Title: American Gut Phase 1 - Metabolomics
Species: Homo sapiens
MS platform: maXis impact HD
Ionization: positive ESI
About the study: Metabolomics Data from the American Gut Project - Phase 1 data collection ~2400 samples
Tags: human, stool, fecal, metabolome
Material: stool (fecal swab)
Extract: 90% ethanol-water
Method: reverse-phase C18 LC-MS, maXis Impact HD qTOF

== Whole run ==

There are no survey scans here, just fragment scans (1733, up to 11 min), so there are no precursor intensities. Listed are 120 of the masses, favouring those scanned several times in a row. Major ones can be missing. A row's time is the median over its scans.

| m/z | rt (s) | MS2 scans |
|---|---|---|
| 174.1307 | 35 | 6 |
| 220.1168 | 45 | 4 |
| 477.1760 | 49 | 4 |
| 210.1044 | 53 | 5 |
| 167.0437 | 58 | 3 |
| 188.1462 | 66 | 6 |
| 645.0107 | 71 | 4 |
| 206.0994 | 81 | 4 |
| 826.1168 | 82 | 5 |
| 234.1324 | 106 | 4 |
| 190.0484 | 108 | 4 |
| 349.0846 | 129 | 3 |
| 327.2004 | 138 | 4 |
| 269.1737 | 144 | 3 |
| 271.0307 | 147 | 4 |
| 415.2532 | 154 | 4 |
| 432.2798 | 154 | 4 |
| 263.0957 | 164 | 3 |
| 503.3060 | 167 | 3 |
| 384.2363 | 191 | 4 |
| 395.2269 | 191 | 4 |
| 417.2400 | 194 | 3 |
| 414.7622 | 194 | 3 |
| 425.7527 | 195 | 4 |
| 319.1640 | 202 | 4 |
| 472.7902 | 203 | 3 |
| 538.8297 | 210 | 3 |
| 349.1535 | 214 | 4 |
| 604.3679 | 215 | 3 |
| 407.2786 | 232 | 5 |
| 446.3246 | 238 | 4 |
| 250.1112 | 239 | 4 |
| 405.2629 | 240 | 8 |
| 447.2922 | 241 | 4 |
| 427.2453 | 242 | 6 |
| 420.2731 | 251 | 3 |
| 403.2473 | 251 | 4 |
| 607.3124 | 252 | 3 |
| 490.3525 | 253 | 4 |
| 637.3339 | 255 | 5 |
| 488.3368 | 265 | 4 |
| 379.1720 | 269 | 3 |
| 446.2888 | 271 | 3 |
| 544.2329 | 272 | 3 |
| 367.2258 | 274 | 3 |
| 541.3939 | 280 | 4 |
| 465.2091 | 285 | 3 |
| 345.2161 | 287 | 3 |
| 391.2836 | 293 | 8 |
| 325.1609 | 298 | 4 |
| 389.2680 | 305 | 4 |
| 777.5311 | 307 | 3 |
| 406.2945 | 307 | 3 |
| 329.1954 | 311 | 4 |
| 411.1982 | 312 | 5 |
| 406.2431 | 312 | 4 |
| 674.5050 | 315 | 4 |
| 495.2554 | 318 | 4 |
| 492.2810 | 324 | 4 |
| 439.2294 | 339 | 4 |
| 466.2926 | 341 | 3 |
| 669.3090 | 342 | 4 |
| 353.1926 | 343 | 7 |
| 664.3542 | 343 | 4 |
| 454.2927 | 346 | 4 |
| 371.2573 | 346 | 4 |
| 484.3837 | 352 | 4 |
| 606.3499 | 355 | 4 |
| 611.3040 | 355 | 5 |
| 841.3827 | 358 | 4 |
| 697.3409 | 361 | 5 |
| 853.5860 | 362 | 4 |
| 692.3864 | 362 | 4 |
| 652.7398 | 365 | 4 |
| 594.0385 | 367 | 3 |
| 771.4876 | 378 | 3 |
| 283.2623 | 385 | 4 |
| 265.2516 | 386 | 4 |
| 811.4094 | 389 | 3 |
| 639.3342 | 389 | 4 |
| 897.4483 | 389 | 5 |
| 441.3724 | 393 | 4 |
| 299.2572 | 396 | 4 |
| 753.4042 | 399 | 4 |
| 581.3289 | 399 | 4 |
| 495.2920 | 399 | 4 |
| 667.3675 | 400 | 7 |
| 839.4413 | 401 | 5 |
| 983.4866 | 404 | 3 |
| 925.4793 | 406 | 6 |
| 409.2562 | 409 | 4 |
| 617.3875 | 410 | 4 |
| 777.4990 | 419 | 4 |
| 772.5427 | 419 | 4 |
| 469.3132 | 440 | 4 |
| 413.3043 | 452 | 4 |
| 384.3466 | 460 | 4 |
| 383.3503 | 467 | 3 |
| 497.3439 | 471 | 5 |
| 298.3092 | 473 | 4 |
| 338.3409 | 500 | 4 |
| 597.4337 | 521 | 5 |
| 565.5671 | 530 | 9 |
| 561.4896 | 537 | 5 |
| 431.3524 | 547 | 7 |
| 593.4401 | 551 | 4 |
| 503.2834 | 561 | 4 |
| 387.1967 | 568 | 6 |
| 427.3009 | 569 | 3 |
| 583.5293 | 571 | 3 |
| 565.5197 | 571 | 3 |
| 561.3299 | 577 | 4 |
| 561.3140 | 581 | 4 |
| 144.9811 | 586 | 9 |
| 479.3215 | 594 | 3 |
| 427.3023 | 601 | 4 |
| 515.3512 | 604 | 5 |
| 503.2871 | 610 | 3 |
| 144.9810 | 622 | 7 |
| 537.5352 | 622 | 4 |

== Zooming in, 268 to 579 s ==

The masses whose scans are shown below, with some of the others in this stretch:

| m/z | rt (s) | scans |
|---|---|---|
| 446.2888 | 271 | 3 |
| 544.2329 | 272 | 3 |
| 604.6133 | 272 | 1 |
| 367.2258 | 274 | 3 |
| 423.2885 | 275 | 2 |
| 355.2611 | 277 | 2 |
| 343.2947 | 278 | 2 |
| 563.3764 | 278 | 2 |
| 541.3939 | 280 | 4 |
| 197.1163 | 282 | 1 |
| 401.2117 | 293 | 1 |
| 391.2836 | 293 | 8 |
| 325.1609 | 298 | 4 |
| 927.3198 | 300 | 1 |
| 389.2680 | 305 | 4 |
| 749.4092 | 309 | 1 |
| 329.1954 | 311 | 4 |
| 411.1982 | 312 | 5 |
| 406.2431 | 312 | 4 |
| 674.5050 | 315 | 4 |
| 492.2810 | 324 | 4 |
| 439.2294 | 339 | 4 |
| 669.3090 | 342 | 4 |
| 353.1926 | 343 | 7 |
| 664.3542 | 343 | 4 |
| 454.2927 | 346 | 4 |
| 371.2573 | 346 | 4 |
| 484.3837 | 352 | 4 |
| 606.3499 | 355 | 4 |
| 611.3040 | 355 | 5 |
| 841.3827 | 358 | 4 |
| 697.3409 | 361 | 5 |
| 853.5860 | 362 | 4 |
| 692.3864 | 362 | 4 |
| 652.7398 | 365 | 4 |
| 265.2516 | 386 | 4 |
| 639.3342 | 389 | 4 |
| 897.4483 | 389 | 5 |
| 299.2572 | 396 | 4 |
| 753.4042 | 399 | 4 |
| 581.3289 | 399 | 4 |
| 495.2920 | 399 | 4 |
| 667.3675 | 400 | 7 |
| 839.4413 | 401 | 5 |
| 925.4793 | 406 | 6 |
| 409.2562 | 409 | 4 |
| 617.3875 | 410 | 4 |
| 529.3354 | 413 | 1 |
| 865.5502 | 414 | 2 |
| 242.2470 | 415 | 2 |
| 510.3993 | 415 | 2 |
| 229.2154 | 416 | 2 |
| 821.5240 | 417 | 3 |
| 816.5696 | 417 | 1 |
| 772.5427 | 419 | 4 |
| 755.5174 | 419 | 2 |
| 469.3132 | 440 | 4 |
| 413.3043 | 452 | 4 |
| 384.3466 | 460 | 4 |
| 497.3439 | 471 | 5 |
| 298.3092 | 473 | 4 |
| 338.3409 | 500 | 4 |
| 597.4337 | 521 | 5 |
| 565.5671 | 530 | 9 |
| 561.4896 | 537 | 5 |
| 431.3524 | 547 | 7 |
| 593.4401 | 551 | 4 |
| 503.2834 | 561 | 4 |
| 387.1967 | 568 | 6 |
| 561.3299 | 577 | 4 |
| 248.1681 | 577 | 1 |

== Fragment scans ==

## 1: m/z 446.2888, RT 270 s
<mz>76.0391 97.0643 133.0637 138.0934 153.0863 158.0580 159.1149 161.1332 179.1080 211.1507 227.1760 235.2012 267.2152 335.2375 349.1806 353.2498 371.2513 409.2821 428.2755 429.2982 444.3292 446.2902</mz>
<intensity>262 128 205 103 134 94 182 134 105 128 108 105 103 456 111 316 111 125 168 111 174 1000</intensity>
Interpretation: Tentative composition C26H40NO5+.

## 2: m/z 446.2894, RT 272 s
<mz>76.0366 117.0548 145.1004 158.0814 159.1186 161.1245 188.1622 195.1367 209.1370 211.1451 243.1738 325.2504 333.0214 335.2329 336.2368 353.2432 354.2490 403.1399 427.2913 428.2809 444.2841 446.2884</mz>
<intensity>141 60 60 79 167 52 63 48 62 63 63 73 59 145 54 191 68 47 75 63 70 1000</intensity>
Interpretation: Ion formula C26H40NO5+; adduct and structure open.

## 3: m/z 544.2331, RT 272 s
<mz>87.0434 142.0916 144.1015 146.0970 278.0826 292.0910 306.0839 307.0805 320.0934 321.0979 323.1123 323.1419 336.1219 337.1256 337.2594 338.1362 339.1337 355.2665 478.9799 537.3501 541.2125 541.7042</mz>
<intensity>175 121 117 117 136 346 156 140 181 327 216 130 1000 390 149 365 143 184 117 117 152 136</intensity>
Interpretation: Small ions: 146.0970 C10H12N+, 87.0434 C4H7O2+. Formula candidates: C27H39NNaO7S+, score 0.12.

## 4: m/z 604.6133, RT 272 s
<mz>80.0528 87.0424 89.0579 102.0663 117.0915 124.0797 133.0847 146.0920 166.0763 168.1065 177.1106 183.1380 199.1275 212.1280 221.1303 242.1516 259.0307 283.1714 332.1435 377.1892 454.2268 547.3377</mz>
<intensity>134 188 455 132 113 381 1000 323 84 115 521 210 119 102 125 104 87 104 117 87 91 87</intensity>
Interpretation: Small ions: 117.0915 C6H13O2+.

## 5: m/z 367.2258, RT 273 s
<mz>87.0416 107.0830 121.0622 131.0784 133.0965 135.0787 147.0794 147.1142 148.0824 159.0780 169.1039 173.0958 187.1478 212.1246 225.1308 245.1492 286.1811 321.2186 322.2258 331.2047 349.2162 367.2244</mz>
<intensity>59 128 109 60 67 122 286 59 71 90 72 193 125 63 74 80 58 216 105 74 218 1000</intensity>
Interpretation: Tentative composition C24H31O3+.

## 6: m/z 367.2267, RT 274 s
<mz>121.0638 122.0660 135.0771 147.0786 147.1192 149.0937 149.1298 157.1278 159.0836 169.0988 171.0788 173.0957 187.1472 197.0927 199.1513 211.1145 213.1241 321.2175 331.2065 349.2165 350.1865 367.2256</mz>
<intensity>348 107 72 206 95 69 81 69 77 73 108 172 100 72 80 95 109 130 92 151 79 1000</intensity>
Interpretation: Mass differences fit H2O to 349.2165, 2 H2O to 331.2065.

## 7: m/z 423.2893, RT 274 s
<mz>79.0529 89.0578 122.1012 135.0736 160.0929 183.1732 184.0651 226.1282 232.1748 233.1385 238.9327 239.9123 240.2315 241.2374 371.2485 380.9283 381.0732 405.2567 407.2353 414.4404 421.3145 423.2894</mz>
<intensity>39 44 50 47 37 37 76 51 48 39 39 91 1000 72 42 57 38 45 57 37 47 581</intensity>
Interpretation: Likely CCCCCCCCCCCC(=O)NCCC[N+](C)(C)CC(O)CS(=O)(=O)[O-] or a close isomer (C20H42N2O5S, [M+H]+). Estimated probability 0.71. Class: Fatty Acyls.
Peak assignments: 423.2894 C20H43N2O5S+ precursor; 240.2315 C15H30NO+

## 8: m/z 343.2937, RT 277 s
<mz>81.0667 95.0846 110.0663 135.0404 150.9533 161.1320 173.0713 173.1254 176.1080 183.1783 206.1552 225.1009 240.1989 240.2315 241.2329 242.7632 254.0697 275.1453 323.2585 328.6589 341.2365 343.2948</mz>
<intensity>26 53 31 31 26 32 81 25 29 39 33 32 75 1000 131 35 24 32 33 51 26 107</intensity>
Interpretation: Ion formula C19H39N2O3+; adduct and structure open. Estimated probability 0.92. Class: Carboxylic acids and derivatives. This scan alone may not settle the call.
Peak assignments: 343.2948 C19H39N2O3+ precursor; 240.2315 C15H30NO+; 95.0846 C7H11+

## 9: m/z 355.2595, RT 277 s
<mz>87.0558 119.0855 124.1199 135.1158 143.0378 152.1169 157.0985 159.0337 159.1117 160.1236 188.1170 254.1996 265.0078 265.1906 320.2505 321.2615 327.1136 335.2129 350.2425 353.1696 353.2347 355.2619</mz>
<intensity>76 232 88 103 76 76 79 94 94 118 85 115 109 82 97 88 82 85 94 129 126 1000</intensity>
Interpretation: Small ions: 135.1158 C10H15+, 119.0855 C9H11+, 87.0558 C3H7N2O+.

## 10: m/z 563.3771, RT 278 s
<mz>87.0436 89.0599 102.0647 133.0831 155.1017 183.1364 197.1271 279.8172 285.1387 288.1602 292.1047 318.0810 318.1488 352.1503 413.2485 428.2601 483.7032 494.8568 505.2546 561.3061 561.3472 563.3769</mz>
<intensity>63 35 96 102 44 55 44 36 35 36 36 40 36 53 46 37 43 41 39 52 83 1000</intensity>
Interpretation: Tentative composition C27H56NaO10+. This ion alone may not settle the call.

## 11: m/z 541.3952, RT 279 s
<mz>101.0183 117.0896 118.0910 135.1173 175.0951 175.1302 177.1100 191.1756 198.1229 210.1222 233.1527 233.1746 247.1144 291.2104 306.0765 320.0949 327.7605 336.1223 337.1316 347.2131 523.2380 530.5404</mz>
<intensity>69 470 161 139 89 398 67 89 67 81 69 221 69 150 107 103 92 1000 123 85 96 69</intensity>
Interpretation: Tentative composition C27H57O10+. Some main peaks are unassigned, so the spectrum may be mixed.

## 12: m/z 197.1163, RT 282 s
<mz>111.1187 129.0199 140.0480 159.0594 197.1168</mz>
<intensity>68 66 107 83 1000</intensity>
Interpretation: Tentative composition C11H17O3+. This scan alone may not settle the call.

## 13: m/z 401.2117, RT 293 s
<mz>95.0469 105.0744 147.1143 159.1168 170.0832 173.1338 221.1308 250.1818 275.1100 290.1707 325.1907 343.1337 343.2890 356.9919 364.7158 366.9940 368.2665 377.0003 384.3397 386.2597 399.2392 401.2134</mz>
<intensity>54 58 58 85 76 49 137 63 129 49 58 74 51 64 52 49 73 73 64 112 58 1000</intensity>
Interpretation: Tentative composition C18H34NaO8+. This scan alone may not settle the call.

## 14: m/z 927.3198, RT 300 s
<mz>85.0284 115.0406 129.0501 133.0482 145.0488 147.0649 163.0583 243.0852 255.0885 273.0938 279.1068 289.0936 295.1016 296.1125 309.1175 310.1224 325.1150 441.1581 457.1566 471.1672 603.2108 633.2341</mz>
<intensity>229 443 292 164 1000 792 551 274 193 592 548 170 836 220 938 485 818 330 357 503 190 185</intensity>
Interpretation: Mass differences fit C12H20O10 to 603.2108. Small ions: 85.0284 C4H5O2+.

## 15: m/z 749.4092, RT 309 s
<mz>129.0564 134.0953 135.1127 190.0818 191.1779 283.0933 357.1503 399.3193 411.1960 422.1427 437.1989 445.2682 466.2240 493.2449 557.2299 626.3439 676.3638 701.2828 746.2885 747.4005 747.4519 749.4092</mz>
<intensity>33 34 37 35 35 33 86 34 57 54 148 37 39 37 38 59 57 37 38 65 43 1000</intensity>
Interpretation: Tentative composition C38H62NaO13+. This ion alone may not settle the call.

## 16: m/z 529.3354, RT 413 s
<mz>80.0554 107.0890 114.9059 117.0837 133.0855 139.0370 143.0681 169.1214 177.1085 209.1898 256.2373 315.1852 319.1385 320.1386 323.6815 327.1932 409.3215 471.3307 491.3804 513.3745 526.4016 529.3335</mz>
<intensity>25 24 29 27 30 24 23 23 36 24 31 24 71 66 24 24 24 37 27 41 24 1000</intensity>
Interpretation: Tentative composition C26H50NaO9+. This scan alone may not settle the call.

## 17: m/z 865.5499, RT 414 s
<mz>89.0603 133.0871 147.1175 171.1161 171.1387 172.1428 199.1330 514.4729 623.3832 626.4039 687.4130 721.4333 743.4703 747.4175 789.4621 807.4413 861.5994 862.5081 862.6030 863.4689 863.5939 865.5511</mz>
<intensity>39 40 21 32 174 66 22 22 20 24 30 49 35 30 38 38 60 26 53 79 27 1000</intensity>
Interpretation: Small ions: 171.1387 C10H19O2+, 171.1161 C13H15+, 147.1175 C11H15+, 89.0603 C4H9O2+. Often a marker: 89.0603 (polyethylene glycol unit); isomers are possible.

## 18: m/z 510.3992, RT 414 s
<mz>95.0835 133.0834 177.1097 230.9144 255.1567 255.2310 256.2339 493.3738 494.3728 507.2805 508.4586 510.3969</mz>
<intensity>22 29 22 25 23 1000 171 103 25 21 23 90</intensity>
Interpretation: Tentative composition C26H56NO8+. This spectrum alone may not be enough to confirm it. Estimated probability 0.64.
Peak assignments: 510.3969 C26H56NO8+ precursor; 493.3738 C26H53O8+; 255.2310 C16H31O2+

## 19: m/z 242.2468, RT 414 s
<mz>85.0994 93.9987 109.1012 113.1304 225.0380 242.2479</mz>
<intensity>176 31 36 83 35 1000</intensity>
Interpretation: Ion formula C15H32NO+; adduct and structure open. This scan alone may not settle the call.

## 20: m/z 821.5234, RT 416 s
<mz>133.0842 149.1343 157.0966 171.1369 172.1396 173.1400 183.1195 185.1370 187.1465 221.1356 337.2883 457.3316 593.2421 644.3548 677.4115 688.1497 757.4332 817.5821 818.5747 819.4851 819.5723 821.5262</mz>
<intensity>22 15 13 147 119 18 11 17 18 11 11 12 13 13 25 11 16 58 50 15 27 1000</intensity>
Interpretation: C40H78NaO15+; most likely C40H78O15 as [M+Na]+. No structure assigned.

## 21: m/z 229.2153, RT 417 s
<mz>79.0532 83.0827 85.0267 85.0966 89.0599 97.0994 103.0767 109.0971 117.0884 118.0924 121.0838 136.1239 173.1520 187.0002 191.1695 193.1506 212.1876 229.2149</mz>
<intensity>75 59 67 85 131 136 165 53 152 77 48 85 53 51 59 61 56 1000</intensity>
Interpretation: Tentative composition C14H29O2+.

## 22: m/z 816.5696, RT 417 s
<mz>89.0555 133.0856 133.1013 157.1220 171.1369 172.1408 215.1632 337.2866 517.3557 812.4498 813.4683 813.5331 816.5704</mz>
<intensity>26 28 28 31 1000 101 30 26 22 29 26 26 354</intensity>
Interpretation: Appears at about the same time as scan 20, and together they fit one molecule, C40H78O15, as [M+Na]+ there and [M+NH4]+ here. [M+NH4]+ of C40H78O15; a weak lead is CCCCCCCC(=O)OCCOCCOCCOCCOCCOCCOCCOCCOCCOCCOCCOCCOC(=O)CCCCCCC or something close to it. This scan alone may not settle the call. Estimated probability 0.51.
Peak assignments: 816.5704 C40H82NO15+ precursor; 171.1369 C10H19O2+
Possible structures for C40H78O15 [M+NH4]+ (probability): CCCCCCCC(=O)OCCOCCOCCOCCOCCOCCOCCOCCOCCOCCOCCOCCOC(=O)CCCCCCC, p=0.35; CCCCCCCCCC(=O)OCCOCCOCCOCCOCCOCCOCCOCCOCCOCCOCCOCCOC(=O)CCCCC, p=0.09; CCCCC(CC)C(=O)OCCOCCOCCOCCOCCOCCOCCOCCOCCOCCOCCOCCOC(=O)C(CC)CCCC, p=0.09; CCCCCCCC(=O)OCCOCCOCCOCCOCCOCCOCCOCCOCCOCCOCCOCCOC(=O)C(CC)CCCC, p=0.07; none of these, p=0.40

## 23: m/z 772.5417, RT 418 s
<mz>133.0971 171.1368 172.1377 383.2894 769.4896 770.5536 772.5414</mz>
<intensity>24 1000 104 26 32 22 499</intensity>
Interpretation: [M+NH4]+ of C38H74O14; a weak lead is CCCCCCCC(=O)OCCOCCOCCOCCOCCOCCOCCOCCOCCOCCOCCOC(=O)CCCCCCC or something close to it. This scan alone may not settle the call. Estimated probability 0.51.
Peak assignments: 772.5414 C38H78NO14+ precursor; 171.1368 C10H19O2+
Possible structures for C38H74O14 [M+NH4]+ (probability): CCCCCCCC(=O)OCCOCCOCCOCCOCCOCCOCCOCCOCCOCCOCCOC(=O)CCCCCCC, p=0.23; CCCCCCCCCC(=O)OCCOCCOCCOCCOCCOCCOCCOCCOCCOCCOCCOC(=O)CCCCC, p=0.19; CCCCCCCC(=O)OCCOCCOCCOCCOCCOCCOCCOCCOCCOCCOCCOC(=O)C(CC)CCCC, p=0.11; CCCCC(CC)C(=O)OCCOCCOCCOCCOCCOCCOCCOCCOCCOCCOCCOC(=O)C(CC)CCCC, p=0.04; none of these, p=0.43

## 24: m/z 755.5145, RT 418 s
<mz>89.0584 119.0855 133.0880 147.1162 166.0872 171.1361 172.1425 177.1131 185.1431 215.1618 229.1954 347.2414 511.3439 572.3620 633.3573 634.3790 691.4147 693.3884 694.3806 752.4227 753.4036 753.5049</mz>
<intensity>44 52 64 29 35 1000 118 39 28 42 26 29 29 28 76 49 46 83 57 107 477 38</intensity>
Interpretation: Appears at about the same time as scan 23, and together they fit one molecule, C38H74O14, as [M+NH4]+ there and [M+H]+ here. That would make the ion C38H75O14+.

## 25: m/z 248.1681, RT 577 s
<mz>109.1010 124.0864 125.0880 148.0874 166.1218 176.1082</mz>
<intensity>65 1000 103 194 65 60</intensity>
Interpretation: Tentative composition C12H19N6+. The selected precursor is its M+1 isotope peak. Estimated probability 0.86.

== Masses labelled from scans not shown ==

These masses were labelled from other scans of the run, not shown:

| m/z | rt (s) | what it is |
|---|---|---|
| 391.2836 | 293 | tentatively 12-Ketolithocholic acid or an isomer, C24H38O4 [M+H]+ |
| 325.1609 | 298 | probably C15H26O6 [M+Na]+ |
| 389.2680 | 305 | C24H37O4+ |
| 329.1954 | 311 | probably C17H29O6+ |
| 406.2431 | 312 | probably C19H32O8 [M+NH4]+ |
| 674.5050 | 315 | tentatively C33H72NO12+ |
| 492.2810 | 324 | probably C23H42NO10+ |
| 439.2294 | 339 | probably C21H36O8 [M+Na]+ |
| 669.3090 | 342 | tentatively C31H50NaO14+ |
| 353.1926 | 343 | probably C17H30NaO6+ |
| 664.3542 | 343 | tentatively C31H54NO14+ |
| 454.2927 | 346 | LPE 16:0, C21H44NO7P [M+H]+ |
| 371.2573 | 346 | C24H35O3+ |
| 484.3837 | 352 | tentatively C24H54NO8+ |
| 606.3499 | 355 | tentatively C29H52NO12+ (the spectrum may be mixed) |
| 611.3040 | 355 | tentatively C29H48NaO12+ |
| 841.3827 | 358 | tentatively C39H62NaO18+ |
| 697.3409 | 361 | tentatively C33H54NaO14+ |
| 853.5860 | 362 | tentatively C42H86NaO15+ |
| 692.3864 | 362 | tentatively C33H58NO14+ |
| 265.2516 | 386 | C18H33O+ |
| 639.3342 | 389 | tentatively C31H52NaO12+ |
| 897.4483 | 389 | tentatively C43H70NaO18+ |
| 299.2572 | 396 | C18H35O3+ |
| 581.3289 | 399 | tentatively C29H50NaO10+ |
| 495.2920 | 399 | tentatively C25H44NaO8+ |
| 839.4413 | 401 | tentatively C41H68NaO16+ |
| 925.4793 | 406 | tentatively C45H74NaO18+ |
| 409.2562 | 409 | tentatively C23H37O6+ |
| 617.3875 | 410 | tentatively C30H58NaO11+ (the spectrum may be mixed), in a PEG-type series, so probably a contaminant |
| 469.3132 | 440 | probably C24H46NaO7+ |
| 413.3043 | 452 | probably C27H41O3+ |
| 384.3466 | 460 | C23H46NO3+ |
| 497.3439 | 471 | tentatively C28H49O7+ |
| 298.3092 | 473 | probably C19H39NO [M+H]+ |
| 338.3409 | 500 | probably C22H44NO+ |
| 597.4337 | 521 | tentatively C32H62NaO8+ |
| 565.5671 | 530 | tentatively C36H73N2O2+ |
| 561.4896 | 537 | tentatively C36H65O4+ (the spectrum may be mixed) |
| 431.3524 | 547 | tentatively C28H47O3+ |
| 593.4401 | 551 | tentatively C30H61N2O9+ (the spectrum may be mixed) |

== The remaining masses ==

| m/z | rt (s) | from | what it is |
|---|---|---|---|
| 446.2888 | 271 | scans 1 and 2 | tentatively C26H40NO5+ |
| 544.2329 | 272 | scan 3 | no label |
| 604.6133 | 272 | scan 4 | no label |
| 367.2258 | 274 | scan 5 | tentatively C24H31O3+ |
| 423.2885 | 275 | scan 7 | likely CCCCCCCCCCCC(=O)NCCC[N+](C)(C)CC(O)CS(=O)(=O)[O-] or an isomer, C20H42N2O5S [M+H]+, usually a lab contaminant |
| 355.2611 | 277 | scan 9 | no label |
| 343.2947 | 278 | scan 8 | probably C19H39N2O3+ |
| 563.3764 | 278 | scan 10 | tentatively C27H56NaO10+ |
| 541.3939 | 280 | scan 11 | tentatively C27H57O10+ (the spectrum may be mixed) |
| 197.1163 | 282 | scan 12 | tentatively C11H17O3+ |
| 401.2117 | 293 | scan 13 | tentatively C18H34NaO8+ |
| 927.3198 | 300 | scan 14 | no label |
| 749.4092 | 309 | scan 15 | tentatively C38H62NaO13+ |
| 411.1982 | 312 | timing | probably [M+Na]+ of the molecule that gives 406.2431 (C19H32O8) |
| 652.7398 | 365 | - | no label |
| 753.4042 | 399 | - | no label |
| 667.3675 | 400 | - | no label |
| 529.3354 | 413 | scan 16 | tentatively C26H50NaO9+, in a PEG-type series, so probably a contaminant |
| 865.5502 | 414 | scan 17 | no label |
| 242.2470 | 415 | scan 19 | probably C15H32NO+ |
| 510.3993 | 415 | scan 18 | tentatively C26H56NO8+ |
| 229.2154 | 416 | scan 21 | tentatively C14H29O2+ |
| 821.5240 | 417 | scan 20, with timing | probably [M+Na]+ of the molecule that gives 816.5696 (C40H78O15), usually a lab contaminant |
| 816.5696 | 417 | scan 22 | tentatively CCCCCCCC(=O)OCCOCCOCCOCCOCCOCCOCCOCCOCCOCCOCCOCCOC(=O)CCCCCCC or an isomer, C40H78O15 [M+NH4]+, usually a lab contaminant |
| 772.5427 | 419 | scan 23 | tentatively CCCCCCCC(=O)OCCOCCOCCOCCOCCOCCOCCOCCOCCOCCOCCOC(=O)CCCCCCC or an isomer, C38H74O14 [M+NH4]+, usually a lab contaminant |
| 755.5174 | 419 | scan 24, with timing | probably [M+H]+ of the molecule that gives 772.5427 (C38H74O14), usually a lab contaminant |
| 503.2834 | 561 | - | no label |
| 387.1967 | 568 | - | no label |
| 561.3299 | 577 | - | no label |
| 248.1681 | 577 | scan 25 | perhaps an isotope peak of C12H19N6+ |

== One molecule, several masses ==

- At 312 s, 2 masses probably come from one molecule, C19H32O8: 406.2431 [M+NH4]+ and 411.1982 [M+Na]+.
- At 417 s, 2 masses probably come from one molecule, tentatively CCCCCCCC(=O)OCCOCCOCCOCCOCCOCCOCCOCCOCCOCCOCCOCCOC(=O)CCCCCCC or an isomer (C40H78O15), usually a lab contaminant: 816.5696 [M+NH4]+ and 821.5240 [M+Na]+.
- At 419 s, 2 masses probably come from one molecule, tentatively CCCCCCCC(=O)OCCOCCOCCOCCOCCOCCOCCOCCOCCOCCOCCOC(=O)CCCCCCC or an isomer (C38H74O14), usually a lab contaminant: 772.5427 [M+NH4]+ and 755.5174 [M+H]+.